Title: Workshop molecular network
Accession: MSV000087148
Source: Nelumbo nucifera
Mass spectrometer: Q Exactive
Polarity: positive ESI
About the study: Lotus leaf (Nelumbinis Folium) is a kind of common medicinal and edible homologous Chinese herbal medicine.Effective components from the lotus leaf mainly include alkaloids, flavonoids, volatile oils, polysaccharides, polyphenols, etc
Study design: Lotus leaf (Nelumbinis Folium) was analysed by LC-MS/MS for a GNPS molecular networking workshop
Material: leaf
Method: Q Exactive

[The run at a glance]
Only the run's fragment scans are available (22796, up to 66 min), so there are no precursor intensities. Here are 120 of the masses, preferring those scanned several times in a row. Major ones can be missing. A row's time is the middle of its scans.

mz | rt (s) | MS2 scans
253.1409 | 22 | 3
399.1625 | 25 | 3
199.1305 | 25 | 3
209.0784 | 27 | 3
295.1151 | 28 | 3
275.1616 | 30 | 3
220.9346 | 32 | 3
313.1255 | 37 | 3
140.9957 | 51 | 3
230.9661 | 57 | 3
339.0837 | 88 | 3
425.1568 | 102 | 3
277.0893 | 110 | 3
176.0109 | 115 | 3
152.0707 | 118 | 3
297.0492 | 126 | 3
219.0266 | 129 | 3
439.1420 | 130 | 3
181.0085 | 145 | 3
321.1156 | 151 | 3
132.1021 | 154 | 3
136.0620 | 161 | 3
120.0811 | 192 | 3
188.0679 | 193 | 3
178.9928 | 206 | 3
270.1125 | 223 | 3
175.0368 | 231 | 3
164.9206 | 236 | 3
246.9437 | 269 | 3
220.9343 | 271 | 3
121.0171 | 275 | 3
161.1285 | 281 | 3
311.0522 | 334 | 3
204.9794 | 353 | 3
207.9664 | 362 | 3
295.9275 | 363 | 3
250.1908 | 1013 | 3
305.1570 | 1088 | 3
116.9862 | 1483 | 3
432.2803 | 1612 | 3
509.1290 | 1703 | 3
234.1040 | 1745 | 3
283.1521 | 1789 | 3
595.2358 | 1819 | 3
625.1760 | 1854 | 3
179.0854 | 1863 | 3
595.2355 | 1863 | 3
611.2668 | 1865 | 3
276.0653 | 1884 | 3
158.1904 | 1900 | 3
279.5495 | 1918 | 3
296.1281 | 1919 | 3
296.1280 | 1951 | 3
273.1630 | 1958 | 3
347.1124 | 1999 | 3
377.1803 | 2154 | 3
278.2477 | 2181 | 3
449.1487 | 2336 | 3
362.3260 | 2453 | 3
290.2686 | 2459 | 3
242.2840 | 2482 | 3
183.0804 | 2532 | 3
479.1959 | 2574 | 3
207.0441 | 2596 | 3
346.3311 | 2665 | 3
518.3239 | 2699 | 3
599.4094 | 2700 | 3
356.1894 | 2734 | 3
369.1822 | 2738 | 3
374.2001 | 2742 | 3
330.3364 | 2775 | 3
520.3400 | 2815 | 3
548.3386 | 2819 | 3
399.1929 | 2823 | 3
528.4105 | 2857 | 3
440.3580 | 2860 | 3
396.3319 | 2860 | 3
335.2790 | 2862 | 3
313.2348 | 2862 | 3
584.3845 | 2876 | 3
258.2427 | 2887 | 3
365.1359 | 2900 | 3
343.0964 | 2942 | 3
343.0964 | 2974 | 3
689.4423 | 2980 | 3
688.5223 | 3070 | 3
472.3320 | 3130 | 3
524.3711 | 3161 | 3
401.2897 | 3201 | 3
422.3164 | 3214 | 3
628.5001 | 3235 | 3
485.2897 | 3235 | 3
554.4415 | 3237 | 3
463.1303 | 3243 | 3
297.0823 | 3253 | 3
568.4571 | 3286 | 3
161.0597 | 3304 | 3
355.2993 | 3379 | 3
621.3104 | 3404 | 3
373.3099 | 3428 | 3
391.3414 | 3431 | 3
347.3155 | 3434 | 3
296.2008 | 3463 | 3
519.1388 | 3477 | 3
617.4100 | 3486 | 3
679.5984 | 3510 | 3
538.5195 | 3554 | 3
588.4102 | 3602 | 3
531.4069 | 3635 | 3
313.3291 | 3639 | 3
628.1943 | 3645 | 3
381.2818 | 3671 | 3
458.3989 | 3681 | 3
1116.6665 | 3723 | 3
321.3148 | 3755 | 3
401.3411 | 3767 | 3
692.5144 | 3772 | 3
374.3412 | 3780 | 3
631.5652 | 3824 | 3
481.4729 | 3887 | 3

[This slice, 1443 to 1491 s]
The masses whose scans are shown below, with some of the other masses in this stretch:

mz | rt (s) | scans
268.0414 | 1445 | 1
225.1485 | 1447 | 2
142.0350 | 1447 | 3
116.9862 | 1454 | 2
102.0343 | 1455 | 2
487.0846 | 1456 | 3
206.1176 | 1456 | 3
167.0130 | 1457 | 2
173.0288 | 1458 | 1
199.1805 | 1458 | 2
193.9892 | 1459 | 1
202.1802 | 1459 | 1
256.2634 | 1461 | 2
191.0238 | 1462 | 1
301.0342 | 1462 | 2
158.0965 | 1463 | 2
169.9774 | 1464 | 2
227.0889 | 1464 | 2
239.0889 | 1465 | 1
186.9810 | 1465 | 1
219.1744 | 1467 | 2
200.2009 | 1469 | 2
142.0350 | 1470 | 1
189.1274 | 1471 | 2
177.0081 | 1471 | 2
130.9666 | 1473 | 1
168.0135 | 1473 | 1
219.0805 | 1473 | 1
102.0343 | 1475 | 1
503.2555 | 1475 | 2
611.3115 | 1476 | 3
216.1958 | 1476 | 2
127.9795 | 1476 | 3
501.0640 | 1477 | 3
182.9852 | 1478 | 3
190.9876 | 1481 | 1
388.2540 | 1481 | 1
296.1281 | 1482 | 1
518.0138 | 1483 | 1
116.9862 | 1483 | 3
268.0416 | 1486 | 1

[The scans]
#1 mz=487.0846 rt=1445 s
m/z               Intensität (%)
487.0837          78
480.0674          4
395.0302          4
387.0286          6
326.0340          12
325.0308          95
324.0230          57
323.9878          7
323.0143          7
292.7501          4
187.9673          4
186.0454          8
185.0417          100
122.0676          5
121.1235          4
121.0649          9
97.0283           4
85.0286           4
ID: Hyperoside, O=c1c(OC2OC(CO)C(O)C(O)C2O)c(-c2ccc(O)c(O)c2)oc2cc(O)cc(O)c12 or a close isomer (C21H20O12, [M+Na]+).

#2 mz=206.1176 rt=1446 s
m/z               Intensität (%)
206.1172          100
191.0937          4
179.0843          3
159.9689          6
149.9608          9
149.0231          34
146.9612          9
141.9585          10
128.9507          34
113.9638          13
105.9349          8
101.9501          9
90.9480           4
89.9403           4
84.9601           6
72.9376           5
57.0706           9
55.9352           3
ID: Tentative composition C12H16NO2+.

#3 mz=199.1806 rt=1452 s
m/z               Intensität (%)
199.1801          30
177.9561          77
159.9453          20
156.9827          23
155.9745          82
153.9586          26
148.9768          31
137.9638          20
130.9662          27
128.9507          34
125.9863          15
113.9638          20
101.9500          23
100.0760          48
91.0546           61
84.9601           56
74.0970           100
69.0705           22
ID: C11H23N2O+; most likely C11H22N2O as [M+H]+. No structure assigned. Some main peaks are unassigned, so the spectrum may be mixed.

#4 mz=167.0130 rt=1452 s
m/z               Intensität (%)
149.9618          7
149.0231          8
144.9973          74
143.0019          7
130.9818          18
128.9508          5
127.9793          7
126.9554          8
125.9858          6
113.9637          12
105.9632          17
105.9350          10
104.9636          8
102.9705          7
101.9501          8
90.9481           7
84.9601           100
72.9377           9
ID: Likely inorganic or metal-containing ion.

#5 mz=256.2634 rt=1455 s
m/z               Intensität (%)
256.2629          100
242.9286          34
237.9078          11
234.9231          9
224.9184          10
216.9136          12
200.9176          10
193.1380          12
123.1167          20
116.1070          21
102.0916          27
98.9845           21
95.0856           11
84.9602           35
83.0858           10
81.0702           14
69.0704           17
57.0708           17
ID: Composition C16H34NO+; not identified further.

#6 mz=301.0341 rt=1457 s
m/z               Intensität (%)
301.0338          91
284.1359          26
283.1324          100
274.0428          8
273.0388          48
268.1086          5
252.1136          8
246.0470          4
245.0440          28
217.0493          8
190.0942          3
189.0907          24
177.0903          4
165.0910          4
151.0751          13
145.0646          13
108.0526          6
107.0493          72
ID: C15H9O7+; most likely C15H8O7 as [M+H]+. No structure assigned.

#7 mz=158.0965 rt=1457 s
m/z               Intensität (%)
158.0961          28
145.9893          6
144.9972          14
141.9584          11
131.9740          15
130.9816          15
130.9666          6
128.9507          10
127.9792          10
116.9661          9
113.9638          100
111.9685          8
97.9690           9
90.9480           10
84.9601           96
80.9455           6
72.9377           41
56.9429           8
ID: Likely inorganic or metal-containing ion.

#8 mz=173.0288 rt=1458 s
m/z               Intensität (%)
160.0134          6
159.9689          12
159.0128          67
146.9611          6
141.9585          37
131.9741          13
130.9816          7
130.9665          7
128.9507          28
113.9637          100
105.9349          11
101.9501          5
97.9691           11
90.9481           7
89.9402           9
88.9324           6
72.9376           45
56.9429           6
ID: Likely inorganic or metal-containing ion.

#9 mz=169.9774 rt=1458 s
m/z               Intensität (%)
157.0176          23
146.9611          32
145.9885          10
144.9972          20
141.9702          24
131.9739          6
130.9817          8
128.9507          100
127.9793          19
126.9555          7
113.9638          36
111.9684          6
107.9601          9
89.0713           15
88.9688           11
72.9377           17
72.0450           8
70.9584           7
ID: Likely inorganic or metal-containing ion.

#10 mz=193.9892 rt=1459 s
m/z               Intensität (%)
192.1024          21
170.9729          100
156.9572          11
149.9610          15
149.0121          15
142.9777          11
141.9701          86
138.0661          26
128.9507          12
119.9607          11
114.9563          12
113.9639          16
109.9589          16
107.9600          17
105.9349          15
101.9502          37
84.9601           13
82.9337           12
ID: Likely inorganic or metal-containing ion.

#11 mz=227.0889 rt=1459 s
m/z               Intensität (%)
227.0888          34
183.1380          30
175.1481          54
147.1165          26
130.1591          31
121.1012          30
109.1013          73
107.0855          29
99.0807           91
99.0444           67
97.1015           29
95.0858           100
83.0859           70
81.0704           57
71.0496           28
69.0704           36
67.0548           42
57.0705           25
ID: C9H16NaO5+; most likely C9H16O5 as [M+Na]+. No structure assigned.
Peak formulas, by exact mass:
  227.0888 C9H16NaO5+ (precursor)
  109.1013 C8H13+
  107.0855 C8H11+
  99.0807 C6H11O+
  99.0444 C5H7O2+
  97.1015 C7H13+
  95.0858 C7H11+
  83.0859 C6H11+
  81.0704 C6H9+
  71.0496 C4H7O+
  69.0704 C5H9+
  67.0548 C5H7+
  57.0705 C4H9+

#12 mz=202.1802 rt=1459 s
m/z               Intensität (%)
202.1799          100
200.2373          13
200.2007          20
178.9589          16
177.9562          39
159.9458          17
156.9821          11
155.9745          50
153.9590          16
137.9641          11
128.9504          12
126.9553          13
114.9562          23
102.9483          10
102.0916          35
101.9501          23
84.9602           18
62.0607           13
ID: Tentative composition C11H24NO2+. Some main peaks are unassigned, so the spectrum may be mixed.

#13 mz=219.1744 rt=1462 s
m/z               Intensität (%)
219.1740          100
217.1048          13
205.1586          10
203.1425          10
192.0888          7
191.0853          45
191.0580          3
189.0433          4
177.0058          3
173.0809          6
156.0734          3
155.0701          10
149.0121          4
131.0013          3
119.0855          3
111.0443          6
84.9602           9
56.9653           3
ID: Tentative composition C15H23O+.

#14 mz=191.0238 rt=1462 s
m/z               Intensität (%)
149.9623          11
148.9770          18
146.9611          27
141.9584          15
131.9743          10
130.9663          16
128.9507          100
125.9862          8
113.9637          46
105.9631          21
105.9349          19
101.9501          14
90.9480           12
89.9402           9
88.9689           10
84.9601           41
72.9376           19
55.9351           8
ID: Likely inorganic or metal-containing ion.

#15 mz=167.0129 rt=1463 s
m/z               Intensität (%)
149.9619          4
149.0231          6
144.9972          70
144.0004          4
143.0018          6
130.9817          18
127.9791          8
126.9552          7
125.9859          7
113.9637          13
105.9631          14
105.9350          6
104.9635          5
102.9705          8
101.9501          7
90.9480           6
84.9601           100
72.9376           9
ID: Likely inorganic or metal-containing ion.

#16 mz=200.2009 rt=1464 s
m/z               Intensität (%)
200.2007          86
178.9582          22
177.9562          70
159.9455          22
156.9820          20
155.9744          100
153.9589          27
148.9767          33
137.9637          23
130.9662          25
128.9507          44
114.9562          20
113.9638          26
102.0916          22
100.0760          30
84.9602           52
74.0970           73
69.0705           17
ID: C12H26NO+; most likely C12H25NO as [M+H]+. No structure assigned. Some main peaks are unassigned, so the spectrum may be mixed.

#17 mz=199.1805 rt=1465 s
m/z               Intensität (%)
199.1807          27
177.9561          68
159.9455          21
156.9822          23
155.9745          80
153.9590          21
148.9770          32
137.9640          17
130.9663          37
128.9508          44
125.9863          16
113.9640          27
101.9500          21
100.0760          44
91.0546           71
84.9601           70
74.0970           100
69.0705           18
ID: Tentative composition C11H23N2O+. The call may need more than this one scan. Some main peaks are unassigned, so the spectrum may be mixed.

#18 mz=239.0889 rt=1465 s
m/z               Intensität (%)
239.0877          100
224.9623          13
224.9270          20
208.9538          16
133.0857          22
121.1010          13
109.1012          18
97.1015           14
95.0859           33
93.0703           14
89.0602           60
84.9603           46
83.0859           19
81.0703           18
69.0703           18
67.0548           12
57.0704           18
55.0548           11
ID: Fragments with one fitting formula: 133.0857 C6H13O3+, 109.1012 C8H13+, 97.1015 C7H13+, 95.0859 C7H11+, 93.0703 C7H9+, 89.0602 C4H9O2+, 83.0859 C6H11+, 81.0703 C6H9+, 69.0703 C5H9+, 67.0548 C5H7+, 57.0704 C4H9+, 55.0548 C4H7+. Commonly read as 133.0857 (polyethylene glycol unit), 89.0602 (polyethylene glycol unit), though other structures fit. Formula: undetermined. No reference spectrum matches.

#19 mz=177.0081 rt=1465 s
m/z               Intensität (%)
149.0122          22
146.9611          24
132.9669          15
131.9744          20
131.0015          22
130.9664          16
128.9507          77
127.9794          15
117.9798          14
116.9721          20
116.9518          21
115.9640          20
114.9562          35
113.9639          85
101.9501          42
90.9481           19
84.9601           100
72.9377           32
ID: Likely inorganic or metal-containing ion.

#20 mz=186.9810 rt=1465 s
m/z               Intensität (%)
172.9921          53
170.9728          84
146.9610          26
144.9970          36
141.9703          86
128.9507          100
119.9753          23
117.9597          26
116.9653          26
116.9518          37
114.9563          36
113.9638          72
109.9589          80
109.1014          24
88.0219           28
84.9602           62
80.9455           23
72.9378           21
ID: Likely inorganic or metal-containing ion.

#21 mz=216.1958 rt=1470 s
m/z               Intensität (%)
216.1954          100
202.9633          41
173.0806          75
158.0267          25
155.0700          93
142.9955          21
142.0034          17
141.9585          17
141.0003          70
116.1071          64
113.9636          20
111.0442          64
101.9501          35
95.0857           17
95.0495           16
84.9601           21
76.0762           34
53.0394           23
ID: Tentative composition C12H26NO2+. Some main peaks are unassigned, so the spectrum may be mixed.

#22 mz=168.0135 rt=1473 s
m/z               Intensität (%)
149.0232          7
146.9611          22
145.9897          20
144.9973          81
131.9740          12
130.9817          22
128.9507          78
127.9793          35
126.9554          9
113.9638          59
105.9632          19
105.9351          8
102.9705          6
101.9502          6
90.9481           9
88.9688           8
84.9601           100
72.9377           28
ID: Likely inorganic or metal-containing ion.

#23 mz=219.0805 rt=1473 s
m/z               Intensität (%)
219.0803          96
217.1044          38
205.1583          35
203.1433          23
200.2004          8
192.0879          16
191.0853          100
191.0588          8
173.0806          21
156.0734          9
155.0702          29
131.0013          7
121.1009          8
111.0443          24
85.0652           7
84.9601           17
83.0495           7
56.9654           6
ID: C16H11O+; most likely C16H10O as [M+H]+. No structure assigned.

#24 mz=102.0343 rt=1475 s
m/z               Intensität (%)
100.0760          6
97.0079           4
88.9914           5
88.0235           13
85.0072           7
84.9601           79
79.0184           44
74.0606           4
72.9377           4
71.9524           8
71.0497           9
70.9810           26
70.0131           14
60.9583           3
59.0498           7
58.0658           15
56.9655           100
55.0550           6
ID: Formula: undetermined. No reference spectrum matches.

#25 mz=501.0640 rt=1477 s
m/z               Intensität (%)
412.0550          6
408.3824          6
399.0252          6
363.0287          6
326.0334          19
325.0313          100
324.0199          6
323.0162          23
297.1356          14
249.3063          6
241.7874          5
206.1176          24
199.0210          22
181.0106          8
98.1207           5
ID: Likely Quercetin-3-O-glucuronide, O=C(O)C1OC(Oc2c(-c3ccc(O)c(O)c3)oc3cc(O)cc(O)c3c2=O)C(O)C(O)C1O or a close isomer (C21H18O13, [M+Na]+). Class: Flavonoids. This ion alone may not settle the call.
Peak formulas, by exact mass:
  325.0313 C15H10NaO7+
  323.0162 C15H8NaO7+
  199.0210 C6H8NaO6+
  181.0106 C6H6NaO5+

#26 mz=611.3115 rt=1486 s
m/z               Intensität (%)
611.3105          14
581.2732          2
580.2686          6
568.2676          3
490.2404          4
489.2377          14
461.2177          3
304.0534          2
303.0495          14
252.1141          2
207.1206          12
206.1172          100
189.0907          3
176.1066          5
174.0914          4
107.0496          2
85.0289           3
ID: C37H43N2O6+; most likely C37H42N2O6 as [M+H]+. No structure assigned. Class: Isoquinolines and derivatives.
Peak formulas, by exact mass:
  611.3105 C37H43N2O6+ (precursor)
  580.2686 C36H38NO6+ (CH5N lost)
  489.2377 C29H33N2O5+
  206.1172 C12H16NO2+
  176.1066 C11H14NO+

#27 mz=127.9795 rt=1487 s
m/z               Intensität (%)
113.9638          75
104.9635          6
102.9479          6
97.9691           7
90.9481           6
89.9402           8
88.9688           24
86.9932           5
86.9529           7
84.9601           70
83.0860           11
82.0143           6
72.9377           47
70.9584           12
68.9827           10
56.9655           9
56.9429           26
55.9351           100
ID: Likely inorganic or metal-containing ion.

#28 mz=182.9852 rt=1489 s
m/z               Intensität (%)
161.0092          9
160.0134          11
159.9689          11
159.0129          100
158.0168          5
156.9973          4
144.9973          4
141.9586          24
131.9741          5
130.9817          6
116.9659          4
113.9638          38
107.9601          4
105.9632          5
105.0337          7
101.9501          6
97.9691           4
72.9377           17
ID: Likely inorganic or metal-containing ion.

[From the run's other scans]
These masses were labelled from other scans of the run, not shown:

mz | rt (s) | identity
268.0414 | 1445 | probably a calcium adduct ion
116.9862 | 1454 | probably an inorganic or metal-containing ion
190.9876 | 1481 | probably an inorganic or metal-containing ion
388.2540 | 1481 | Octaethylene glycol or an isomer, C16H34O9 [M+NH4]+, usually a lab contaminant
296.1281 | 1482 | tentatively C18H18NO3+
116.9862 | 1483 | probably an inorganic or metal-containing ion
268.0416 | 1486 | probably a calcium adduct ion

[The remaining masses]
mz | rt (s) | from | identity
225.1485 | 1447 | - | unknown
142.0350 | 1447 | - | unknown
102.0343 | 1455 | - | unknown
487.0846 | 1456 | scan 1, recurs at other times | likely Hyperoside or an isomer, C21H20O12 [M+Na]+ (perhaps background, or a peak's tail)
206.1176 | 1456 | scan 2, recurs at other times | tentatively C12H16NO2+ (perhaps background, or a peak's tail)
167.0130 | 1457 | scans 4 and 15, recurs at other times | probably an inorganic or metal-containing ion (perhaps background, or a peak's tail)
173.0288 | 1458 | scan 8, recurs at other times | probably an inorganic or metal-containing ion (perhaps background, or a peak's tail)
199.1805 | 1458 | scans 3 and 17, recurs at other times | probably C11H22N2O [M+H]+ (the spectrum may be mixed) (perhaps background, or a peak's tail)
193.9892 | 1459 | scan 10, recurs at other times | probably an inorganic or metal-containing ion (perhaps background, or a peak's tail)
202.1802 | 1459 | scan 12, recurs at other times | tentatively C11H24NO2+ (the spectrum may be mixed) (perhaps background, or a peak's tail)
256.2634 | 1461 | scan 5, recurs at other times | probably C16H34NO+ (perhaps background, or a peak's tail)
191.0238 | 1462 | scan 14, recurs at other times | probably an inorganic or metal-containing ion (perhaps background, or a peak's tail)
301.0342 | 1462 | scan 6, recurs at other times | probably C15H8O7 [M+H]+ (perhaps background, or a peak's tail)
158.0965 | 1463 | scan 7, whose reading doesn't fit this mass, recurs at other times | unknown (perhaps background, or a peak's tail)
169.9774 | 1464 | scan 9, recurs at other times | probably an inorganic or metal-containing ion (perhaps background, or a peak's tail)
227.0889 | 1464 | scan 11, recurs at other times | probably C9H16O5 [M+Na]+ (perhaps background, or a peak's tail)
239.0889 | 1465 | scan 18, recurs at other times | unknown (perhaps background, or a peak's tail)
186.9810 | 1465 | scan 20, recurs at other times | probably an inorganic or metal-containing ion (perhaps background, or a peak's tail)
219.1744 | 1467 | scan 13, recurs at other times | tentatively C15H23O+ (perhaps background, or a peak's tail)
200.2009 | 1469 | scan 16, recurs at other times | probably C12H25NO [M+H]+ (the spectrum may be mixed) (perhaps background, or a peak's tail)
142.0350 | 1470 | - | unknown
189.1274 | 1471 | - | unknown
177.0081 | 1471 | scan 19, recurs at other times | probably an inorganic or metal-containing ion (perhaps background, or a peak's tail)
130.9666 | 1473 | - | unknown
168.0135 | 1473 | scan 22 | probably an inorganic or metal-containing ion
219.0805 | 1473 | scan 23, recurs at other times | probably C16H10O [M+H]+ (perhaps background, or a peak's tail)
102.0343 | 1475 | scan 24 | unknown
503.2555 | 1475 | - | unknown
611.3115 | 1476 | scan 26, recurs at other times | probably C37H42N2O6 [M+H]+ (perhaps background, or a peak's tail)
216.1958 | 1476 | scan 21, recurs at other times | tentatively C12H26NO2+ (the spectrum may be mixed) (perhaps background, or a peak's tail)
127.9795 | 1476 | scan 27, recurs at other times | probably an inorganic or metal-containing ion (perhaps background, or a peak's tail)
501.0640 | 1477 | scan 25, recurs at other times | likely Quercetin-3-O-glucuronide or an isomer, C21H18O13 [M+Na]+ (perhaps background, or a peak's tail)
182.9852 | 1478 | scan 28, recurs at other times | probably an inorganic or metal-containing ion (perhaps background, or a peak's tail)
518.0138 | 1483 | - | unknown